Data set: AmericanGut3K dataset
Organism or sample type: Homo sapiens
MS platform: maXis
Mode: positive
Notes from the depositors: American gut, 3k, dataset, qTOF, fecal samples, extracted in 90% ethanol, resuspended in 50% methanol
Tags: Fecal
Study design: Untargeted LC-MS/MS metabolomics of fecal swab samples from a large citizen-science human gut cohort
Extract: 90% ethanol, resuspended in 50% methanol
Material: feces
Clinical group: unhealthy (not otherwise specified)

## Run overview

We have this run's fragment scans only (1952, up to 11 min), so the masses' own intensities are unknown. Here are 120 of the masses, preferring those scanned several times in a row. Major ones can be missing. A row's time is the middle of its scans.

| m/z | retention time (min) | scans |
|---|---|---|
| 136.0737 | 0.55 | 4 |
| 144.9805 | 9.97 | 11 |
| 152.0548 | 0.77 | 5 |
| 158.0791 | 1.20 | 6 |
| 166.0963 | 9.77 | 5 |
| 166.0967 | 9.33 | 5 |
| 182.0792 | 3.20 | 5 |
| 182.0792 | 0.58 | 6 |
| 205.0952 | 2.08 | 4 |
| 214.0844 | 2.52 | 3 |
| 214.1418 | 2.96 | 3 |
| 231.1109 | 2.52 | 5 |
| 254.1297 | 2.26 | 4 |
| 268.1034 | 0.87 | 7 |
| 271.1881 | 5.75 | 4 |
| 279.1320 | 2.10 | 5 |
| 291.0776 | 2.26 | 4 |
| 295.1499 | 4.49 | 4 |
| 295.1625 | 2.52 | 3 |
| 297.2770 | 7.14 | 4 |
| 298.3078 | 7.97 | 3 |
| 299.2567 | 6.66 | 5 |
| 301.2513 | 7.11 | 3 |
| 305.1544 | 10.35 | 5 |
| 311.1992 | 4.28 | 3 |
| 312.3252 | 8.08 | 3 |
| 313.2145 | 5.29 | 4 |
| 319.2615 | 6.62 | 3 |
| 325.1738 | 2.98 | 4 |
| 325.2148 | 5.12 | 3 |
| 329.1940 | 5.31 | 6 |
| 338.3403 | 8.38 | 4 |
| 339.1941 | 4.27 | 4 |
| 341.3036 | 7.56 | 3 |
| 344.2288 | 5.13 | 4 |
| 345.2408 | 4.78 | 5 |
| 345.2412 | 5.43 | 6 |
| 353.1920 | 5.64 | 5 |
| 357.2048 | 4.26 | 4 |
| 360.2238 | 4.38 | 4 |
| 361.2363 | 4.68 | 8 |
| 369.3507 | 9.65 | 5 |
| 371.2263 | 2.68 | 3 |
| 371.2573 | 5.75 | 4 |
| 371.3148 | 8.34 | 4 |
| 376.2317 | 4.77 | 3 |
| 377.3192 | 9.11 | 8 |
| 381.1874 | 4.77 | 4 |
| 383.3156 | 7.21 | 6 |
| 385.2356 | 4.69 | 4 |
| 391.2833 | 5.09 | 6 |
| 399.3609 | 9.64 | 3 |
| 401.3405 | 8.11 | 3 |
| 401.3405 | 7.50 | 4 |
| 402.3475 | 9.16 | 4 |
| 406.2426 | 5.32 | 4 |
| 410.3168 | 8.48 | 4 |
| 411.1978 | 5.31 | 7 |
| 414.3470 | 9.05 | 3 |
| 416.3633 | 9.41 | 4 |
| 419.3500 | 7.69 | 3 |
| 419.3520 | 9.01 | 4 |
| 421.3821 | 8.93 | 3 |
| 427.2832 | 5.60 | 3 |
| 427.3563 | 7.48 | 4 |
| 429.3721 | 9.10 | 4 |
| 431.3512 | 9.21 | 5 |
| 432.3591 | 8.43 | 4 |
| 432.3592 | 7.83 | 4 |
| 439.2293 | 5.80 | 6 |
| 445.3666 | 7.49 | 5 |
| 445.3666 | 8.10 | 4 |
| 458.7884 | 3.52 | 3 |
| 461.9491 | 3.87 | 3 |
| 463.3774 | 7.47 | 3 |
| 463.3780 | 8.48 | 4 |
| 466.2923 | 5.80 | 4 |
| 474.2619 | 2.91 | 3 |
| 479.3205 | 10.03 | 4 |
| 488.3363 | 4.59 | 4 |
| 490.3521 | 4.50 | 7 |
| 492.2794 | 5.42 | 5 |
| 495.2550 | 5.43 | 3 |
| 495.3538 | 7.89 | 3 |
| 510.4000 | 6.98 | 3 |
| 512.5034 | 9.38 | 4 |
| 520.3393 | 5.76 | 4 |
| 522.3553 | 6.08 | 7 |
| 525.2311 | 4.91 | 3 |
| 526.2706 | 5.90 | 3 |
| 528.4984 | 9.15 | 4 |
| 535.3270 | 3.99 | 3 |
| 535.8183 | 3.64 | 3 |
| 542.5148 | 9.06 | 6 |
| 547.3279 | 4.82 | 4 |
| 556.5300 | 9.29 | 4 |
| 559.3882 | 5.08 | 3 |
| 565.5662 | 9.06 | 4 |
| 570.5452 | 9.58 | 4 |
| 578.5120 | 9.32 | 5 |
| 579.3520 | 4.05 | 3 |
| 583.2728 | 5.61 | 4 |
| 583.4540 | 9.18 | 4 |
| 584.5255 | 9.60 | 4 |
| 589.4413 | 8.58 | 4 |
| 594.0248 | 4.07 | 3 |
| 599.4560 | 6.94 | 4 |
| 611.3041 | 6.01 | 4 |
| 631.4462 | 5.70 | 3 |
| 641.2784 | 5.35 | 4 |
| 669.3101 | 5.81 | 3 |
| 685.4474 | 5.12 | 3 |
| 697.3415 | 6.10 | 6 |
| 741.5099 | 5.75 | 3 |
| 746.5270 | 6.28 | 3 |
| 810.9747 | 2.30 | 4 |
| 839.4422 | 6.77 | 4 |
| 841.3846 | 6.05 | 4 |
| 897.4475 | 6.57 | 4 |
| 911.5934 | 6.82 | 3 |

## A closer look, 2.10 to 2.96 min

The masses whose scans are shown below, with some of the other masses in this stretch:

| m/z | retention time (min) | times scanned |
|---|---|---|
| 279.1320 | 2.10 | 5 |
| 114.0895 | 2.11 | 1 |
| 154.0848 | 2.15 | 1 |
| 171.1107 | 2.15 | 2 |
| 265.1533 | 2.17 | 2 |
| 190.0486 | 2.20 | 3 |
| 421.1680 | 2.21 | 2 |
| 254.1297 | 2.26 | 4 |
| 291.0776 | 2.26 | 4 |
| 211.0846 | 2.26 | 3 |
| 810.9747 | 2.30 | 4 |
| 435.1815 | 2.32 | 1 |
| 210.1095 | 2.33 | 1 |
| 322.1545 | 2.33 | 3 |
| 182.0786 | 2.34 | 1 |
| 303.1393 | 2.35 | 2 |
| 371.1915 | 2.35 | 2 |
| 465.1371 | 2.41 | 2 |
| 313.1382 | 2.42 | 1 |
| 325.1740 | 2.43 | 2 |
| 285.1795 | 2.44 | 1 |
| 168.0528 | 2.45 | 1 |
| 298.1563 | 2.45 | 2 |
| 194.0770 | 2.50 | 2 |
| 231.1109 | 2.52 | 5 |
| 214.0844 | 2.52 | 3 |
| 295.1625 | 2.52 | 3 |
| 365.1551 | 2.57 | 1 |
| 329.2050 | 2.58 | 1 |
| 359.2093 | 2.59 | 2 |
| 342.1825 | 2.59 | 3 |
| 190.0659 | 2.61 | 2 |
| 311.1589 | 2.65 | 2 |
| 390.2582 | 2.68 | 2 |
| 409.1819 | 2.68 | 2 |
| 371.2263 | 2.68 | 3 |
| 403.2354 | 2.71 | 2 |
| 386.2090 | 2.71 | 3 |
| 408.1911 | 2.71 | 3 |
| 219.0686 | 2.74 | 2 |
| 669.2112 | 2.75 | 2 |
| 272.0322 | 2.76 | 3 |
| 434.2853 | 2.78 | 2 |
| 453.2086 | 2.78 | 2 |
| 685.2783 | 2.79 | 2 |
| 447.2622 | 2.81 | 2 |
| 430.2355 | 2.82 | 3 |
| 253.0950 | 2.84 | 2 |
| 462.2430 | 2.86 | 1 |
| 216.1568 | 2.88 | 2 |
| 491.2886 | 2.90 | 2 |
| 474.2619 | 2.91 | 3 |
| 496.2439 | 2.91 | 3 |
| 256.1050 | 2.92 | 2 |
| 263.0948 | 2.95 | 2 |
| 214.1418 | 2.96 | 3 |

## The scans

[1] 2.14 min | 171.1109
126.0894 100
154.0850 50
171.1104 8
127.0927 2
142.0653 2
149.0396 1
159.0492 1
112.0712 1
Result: C8H14N2O2, seen as [M+H]+; assigned to Levetiracetam, CCC(C(N)=O)N1CCCC1=O. (p = 0.94).
Candidates for C8H14N2O2 [M+H]+, with the chance of each: Levetiracetam, CCC(C(N)=O)N1CCCC1=O 94%; none of these 6%
Fragment ions: 171.1104 C8H15N2O2+ (precursor); 154.0850 C8H12NO2+; 126.0894 C7H12NO+

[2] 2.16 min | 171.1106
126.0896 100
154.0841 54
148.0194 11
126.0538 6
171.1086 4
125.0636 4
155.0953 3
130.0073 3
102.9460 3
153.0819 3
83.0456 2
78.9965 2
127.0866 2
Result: C8H14N2O2, seen as [M+H]+; assigned to Levetiracetam, CCC(C(N)=O)N1CCCC1=O. (p = 0.92).
Candidates for C8H14N2O2 [M+H]+, with the chance of each: Levetiracetam, CCC(C(N)=O)N1CCCC1=O 92%; none of these 8%
Fragment ions: 154.0841 C8H12NO2+; 126.0896 C7H12NO+; 126.0538 C6H8NO2+

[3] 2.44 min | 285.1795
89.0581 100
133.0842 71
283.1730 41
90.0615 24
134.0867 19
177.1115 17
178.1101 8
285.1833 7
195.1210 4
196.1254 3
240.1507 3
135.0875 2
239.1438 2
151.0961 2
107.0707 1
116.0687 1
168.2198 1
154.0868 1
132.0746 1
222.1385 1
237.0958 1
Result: Ion formula C14H25N2O4+; adduct and structure open. Another ion of the same compound would help confirm this. (p = 0.91)

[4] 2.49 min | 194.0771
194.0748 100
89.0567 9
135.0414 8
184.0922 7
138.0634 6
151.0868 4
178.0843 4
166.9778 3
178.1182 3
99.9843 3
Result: Tentative composition C8H13NNaO3+. Another ion of the same compound would help confirm this.

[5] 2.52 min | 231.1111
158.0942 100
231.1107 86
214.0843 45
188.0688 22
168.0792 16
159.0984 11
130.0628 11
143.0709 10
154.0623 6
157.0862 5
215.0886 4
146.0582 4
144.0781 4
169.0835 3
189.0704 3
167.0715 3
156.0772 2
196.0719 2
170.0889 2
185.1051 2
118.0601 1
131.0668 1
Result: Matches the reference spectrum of Tetrahydroharman-3-carboxylic acid. Formula C13H14N2O2, ion [M+H]+, structure CC1NC(C(=O)O)Cc2c1[nH]c1ccccc21.
Fragment ions: 231.1107 C13H15N2O2+ (precursor); 214.0843 C13H12NO2+; 196.0719 C13H10NO+; 188.0688 C11H10NO2+; 168.0792 C12H10N+; 158.0942 C11H12N+; 154.0623 C11H8N+; 146.0582 C9H8NO+; 144.0781 C10H10N+; 130.0628 C9H8N+ indolylmethyl (quinolinium)

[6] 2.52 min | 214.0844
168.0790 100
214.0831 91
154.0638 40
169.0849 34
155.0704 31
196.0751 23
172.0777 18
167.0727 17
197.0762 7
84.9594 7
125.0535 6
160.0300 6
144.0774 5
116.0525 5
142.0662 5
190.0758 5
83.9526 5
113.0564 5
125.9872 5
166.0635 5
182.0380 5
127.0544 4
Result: Elutes with scan 5, and together they fit one molecule, C13H14N2O2, as [M+H]+ there and [M+H-NH3]+ here. So this ion is probably C13H12NO2+.
Fragment ions: 214.0831 C13H12NO2+ (precursor); 196.0751 C13H10NO+; 168.0790 C12H10N+; 166.0635 C12H8N+; 154.0638 C11H8N+; 127.0544 C10H7+

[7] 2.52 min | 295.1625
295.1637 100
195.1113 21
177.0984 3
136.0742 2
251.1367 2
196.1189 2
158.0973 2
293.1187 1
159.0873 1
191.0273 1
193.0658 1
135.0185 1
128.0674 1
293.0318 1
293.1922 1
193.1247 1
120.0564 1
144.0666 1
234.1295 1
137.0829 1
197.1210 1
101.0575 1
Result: C15H23N2O4+; most likely C15H22N2O4 as [M+H]+. No structure assigned. This scan alone may not settle the call. (p = 0.74).
Candidates for C15H22N2O4 [M+H]+, with the chance of each: H-Tyr-Leu-OH, CC(C)CC(NC(=O)C(N)Cc1ccc(O)cc1)C(=O)O 9%; H-Tyr-Ile-OH, CCC(C)C(NC(=O)C(N)Cc1ccc(O)cc1)C(=O)O 3%; none of these 88%
Fragment ions: 295.1637 C15H23N2O4+ (precursor); 251.1367 C13H19N2O3+; 195.1113 C10H15N2O2+; 136.0742 C8H10NO+; 101.0575 C5H9O2+

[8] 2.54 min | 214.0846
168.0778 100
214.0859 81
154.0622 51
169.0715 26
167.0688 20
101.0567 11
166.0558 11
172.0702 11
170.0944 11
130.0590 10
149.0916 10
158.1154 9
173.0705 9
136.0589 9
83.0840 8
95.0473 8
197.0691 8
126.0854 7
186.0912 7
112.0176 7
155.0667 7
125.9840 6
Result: Appears at about the same time as scan 5, and the two masses fit one molecule, C13H14N2O2, as [M+H]+ there and [M+H-NH3]+ here. That would make the ion C13H12NO2+.
Candidates for C13H11NO2 [M+H]+, with the chance of each: 5-(1H-indol-3-yl)penta-2,4-dienoic acid, O=C(O)C=CC=Cc1c[nH]c2ccccc12 7%; 2-(3H-pyrrolo[1,2-a]indol-3-yl)acetic acid, O=C(O)CC1C=Cn2c1cc1ccccc12 4%; none of these 89%
Fragment ions: 214.0859 C13H12NO2+ (precursor); 186.0912 C12H12NO+; 170.0944 C12H12N+; 168.0778 C12H10N+; 154.0622 C11H8N+; 95.0473 C6H7O+

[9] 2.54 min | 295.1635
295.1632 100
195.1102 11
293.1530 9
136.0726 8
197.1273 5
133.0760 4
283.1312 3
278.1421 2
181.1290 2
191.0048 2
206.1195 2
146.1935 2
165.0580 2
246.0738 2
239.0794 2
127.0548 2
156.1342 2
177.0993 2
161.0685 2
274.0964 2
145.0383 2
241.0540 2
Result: Ion formula C15H23N2O4+; adduct and structure open. This scan alone may not settle the call.

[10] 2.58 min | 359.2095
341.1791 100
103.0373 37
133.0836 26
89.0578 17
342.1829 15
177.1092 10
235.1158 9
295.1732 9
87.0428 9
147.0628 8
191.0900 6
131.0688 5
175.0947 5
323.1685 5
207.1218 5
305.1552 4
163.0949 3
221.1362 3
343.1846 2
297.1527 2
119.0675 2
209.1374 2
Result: Probably not a sample metabolite as such: magnesium adduct ion, MgC17H35O4S+. (p = 0.81)

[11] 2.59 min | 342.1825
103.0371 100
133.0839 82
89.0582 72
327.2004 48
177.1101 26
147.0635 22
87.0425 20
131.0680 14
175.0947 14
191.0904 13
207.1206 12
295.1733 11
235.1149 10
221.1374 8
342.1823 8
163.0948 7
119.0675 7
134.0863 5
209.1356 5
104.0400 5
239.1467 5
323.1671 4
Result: Probably not a sample metabolite as such: magnesium adduct ion, MgC18H28N3S+. (p = 0.64)

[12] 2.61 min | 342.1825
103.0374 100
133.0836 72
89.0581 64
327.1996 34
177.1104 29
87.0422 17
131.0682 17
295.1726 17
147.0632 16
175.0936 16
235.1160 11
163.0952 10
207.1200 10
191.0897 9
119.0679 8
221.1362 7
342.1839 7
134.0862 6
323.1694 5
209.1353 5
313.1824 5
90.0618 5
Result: Probably not a sample metabolite as such: magnesium adduct ion, MgC18H28N3S+. (p = 0.64)

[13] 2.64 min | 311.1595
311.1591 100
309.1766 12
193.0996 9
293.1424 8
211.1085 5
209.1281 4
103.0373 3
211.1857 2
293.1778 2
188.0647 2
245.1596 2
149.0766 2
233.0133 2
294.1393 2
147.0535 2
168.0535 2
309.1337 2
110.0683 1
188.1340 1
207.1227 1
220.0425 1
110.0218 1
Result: Low-mass fragments fit 103.0373 C4H7O3+.

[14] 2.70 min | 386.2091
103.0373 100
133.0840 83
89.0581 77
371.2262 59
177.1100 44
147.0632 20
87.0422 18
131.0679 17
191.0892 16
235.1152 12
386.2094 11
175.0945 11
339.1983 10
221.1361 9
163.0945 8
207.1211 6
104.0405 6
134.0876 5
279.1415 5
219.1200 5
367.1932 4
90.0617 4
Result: Probably not a sample metabolite as such: magnesium adduct ion, MgC13H34N2O9+. (p = 0.74)

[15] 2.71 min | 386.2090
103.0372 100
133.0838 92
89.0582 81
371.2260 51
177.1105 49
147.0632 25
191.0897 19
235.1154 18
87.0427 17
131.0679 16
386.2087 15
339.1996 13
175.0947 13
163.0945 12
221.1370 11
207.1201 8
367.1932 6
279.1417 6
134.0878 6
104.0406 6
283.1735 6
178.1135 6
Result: Probably not a sample metabolite as such: magnesium adduct ion, MgC13H34N2O9+. (p = 0.74)

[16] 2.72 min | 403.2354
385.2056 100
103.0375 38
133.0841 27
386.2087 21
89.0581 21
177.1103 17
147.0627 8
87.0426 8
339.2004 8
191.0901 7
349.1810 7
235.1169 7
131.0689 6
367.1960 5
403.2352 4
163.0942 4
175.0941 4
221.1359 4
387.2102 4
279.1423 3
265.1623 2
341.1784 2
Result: Probably not a sample metabolite as such: magnesium adduct ion, MgC14H36N4O6Na+. (p = 0.73)

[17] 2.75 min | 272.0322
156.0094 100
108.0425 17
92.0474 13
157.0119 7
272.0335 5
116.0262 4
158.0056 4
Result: Ranked ion formulas (unconfirmed): C9H10N3O5S+ 0.71. If right, neutral C9H9N3O5S, [M+H]+. Under C9H10N3O5S+: assigned ions: 156.0094 C6H6NO2S+, 116.0262 C3H6N3S+, 108.0425 C6H6NO+, 92.0474 C6H6N+.

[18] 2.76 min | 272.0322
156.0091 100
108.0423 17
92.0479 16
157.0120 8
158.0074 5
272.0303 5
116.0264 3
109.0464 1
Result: Ranked ion formulas (unconfirmed): C9H10N3O5S+ 0.76. If right, neutral C9H9N3O5S, [M+H]+. Under C9H10N3O5S+: peaks explained: 158.0074 C5H4NO5+, 156.0091 C6H6NO2S+, 108.0423 C6H6NO+, 92.0479 C6H6N+.

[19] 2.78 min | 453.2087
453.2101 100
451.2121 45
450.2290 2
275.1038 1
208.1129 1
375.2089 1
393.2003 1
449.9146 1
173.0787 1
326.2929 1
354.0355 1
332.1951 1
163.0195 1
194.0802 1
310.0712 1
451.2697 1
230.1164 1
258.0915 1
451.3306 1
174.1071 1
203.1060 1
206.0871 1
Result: Tentative composition C24H31F2O6+. This scan alone may not settle the call.

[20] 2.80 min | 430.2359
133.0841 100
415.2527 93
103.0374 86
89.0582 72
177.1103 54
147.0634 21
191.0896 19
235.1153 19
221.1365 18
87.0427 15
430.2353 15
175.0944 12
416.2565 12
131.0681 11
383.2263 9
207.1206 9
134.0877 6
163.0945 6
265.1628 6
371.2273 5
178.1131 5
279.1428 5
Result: Low-mass fragments fit 103.0374 C4H7O3+, 89.0582 C4H9O2+, 87.0427 C4H7O2+.

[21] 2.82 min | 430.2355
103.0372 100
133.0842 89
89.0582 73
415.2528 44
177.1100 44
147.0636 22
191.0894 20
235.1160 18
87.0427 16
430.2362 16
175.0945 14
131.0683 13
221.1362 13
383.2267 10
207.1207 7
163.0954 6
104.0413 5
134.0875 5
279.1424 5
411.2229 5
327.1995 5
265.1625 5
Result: Low-mass fragments fit 103.0372 C4H7O3+, 89.0582 C4H9O2+, 87.0427 C4H7O2+. Ranked ion formulas (unconfirmed): C23H32N3O5+ 0.11.

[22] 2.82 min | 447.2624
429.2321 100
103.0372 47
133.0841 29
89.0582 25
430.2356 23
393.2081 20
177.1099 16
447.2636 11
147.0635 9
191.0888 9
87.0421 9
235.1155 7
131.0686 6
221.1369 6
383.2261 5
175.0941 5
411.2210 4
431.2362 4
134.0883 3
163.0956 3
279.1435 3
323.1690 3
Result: Low-mass fragments fit 103.0372 C4H7O3+, 89.0582 C4H9O2+, 87.0421 C4H7O2+. Ranked ion formulas (unconfirmed): C21H39N2O8+ 0.14.

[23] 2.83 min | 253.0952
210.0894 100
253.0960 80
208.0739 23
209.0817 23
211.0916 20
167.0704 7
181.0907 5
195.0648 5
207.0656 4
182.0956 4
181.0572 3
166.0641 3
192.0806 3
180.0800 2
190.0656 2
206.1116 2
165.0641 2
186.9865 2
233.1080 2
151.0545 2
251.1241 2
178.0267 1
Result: [M+H]+ of C15H12N2O2. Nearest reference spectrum 2-Hydroxycarbamazepine, NC(=O)N1c2ccccc2C=Cc2cc(O)ccc21; the fit is partial, so an isomer is as likely. The spectrum does not separate it from 3-Hydroxycarbamazepine (NC(=O)N1c2ccccc2C=Cc2ccc(O)cc21).
Fragment ions: 253.0960 C15H13N2O2+ (precursor); 210.0894 C14H12NO+; 208.0739 C14H10NO+; 192.0806 C14H10N+; 182.0956 C13H12N+; 180.0800 C13H10N+; 165.0641 C8H9N2O2+

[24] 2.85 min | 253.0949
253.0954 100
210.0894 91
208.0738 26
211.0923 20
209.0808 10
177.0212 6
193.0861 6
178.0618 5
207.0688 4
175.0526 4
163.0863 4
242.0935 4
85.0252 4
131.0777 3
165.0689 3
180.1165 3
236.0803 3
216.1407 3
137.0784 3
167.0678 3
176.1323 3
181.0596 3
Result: Tentatively Oxcarbazepine, NC(=O)N1c2ccccc2CC(=O)c2ccccc21 (C15H12N2O2, [M+H]+). (p = 0.69).
Candidates for C15H12N2O2 [M+H]+, with the chance of each: Oxcarbazepine, NC(=O)N1c2ccccc2CC(=O)c2ccccc21 69%; NC(=O)N1C2=CC3OC3C=C2C=Cc2ccccc21 10%; Carbamazepine-10,11-epoxide, NC(=O)N1c2ccccc2C2OC2c2ccccc21 4%; 2-Hydroxycarbamazepine, NC(=O)N1c2ccccc2C=Cc2cc(O)ccc21 3%; none of these 14%
Fragment ions: 253.0954 C15H13N2O2+ (precursor); 210.0894 C14H12NO+; 208.0738 C14H10NO+; 178.0618 C13H8N+

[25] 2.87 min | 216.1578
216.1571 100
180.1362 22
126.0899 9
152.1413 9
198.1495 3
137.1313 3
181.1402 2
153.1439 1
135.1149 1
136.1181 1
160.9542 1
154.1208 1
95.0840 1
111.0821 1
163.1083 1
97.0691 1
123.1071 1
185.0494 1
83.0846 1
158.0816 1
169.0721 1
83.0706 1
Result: Ion formula C11H22NO3+; adduct and structure open. (p = 1.00).
Fragment ions: 216.1571 C11H22NO3+ (precursor); 180.1362 C11H18NO+; 154.1208 C9H16NO+; 152.1413 C10H18N+; 137.1313 C10H17+; 135.1149 C10H15+; 126.0899 C7H12NO+

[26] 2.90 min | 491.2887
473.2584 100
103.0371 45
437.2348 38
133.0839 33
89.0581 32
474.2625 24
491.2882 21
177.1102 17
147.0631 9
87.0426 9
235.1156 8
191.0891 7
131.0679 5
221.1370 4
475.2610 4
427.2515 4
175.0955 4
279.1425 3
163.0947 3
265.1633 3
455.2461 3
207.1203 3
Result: Tentative composition C28H44O5P+. This spectrum alone may not be enough to confirm it. Some main peaks are unassigned, so the spectrum may be mixed.

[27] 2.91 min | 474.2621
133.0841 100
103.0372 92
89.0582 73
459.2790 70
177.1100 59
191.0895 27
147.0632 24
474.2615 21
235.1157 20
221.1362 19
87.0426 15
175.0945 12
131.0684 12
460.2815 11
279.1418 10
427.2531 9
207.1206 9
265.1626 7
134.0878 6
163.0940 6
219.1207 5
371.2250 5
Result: Low-mass fragments fit 103.0372 C4H7O3+, 89.0582 C4H9O2+, 87.0426 C4H7O2+. Ranked ion formulas (unconfirmed): C23H40NO9+ 0.15.

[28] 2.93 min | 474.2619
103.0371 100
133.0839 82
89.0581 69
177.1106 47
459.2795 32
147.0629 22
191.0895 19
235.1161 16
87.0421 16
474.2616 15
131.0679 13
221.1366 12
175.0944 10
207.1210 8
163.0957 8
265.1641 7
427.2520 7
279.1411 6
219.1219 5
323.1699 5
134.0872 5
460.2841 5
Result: Low-mass fragments fit 103.0371 C4H7O3+, 89.0581 C4H9O2+, 87.0421 C4H7O2+. Ranked ion formulas (unconfirmed): C23H40NO9+ 0.17; C23H41NO7P+ 0.09.

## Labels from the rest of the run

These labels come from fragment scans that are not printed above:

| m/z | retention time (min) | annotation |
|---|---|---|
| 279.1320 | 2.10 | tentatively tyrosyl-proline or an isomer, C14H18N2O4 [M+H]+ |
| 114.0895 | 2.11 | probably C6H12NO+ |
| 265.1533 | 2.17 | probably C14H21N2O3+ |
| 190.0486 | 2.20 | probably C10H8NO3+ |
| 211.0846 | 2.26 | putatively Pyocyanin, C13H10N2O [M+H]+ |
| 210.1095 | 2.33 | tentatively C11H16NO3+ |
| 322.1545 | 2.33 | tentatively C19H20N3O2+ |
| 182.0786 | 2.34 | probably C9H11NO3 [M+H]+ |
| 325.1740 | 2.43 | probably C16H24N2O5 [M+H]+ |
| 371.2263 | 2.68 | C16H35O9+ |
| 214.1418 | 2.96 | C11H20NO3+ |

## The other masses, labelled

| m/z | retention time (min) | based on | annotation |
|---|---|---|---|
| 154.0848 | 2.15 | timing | probably [M+H-NH3]+ of the molecule that gives 171.1107 (Levetiracetam) |
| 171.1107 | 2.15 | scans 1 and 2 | Levetiracetam, C8H14N2O2 [M+H]+ |
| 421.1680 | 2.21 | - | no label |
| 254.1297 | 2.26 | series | probably a PEG-type polymer or detergent, one of a series 44.026 Da apart in neutral mass |
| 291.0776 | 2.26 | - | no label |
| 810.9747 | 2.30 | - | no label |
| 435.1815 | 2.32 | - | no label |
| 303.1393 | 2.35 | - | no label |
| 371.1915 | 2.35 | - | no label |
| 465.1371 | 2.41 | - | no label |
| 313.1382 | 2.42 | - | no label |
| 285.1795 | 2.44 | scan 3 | probably C14H25N2O4+ |
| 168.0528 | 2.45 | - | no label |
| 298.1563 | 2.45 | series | probably a PEG-type polymer or detergent, one of a series 44.026 Da apart in neutral mass |
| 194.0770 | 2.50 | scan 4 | tentatively C8H13NNaO3+ |
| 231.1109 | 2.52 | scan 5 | putatively Tetrahydroharman-3-carboxylic acid, C13H14N2O2 [M+H]+ |
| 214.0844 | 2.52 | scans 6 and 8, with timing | probably [M+H-NH3]+ of the molecule that gives 231.1109 (putatively Tetrahydroharman-3-carboxylic acid) |
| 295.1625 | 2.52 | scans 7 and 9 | probably C15H22N2O4 [M+H]+ |
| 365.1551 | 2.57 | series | probably a PEG-type polymer or detergent, one of a series 44.026 Da apart in neutral mass |
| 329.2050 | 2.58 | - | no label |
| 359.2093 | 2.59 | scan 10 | probably a magnesium adduct ion, in a PEG-type series, so probably a contaminant |
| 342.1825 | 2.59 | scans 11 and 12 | probably a magnesium adduct ion, in a PEG-type series, so probably a contaminant |
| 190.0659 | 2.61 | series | probably a PEG-type polymer or detergent, one of a series 44.026 Da apart in neutral mass |
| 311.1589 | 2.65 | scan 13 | no label |
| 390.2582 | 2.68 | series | probably a PEG-type polymer or detergent, one of a series 44.026 Da apart in neutral mass |
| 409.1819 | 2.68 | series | probably a PEG-type polymer or detergent, one of a series 44.026 Da apart in neutral mass |
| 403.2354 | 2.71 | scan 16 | probably a magnesium adduct ion, in a PEG-type series, so probably a contaminant |
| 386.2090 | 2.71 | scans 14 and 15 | probably a magnesium adduct ion, in a PEG-type series, so probably a contaminant |
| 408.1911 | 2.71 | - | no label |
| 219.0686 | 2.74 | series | probably a PEG-type polymer or detergent, one of a series 44.026 Da apart in neutral mass |
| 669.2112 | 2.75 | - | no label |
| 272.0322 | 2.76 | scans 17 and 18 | no label |
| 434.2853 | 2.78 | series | probably a PEG-type polymer or detergent, one of a series 44.026 Da apart in neutral mass |
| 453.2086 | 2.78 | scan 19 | tentatively C24H31F2O6+, in a PEG-type series, so probably a contaminant |
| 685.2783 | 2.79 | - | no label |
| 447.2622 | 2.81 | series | probably a PEG-type polymer or detergent, one of a series 44.026 Da apart in neutral mass |
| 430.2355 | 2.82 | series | probably a PEG-type polymer or detergent, one of a series 44.026 Da apart in neutral mass |
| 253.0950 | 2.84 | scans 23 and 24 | tentatively 2-Hydroxycarbamazepine or an isomer, C15H12N2O2 [M+H]+ |
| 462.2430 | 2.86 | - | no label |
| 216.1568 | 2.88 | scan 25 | C11H22NO3+ |
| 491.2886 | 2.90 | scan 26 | tentatively C28H44O5P+ (the spectrum may be mixed), in a PEG-type series, so probably a contaminant |
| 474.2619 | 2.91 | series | probably a PEG-type polymer or detergent, one of a series 44.026 Da apart in neutral mass |
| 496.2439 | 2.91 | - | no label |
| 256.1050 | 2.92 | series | probably a PEG-type polymer or detergent, one of a series 44.026 Da apart in neutral mass |
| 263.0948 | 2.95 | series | probably a PEG-type polymer or detergent, one of a series 44.026 Da apart in neutral mass |

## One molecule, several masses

- At 2.15 min, 2 masses probably come from one molecule, Levetiracetam (C8H14N2O2): 171.1107 [M+H]+ and 154.0848 [M+H-NH3]+.
- At 2.52 min, 2 masses probably come from one molecule, putatively Tetrahydroharman-3-carboxylic acid (C13H14N2O2): 231.1109 [M+H]+ and 214.0844 [M+H-NH3]+.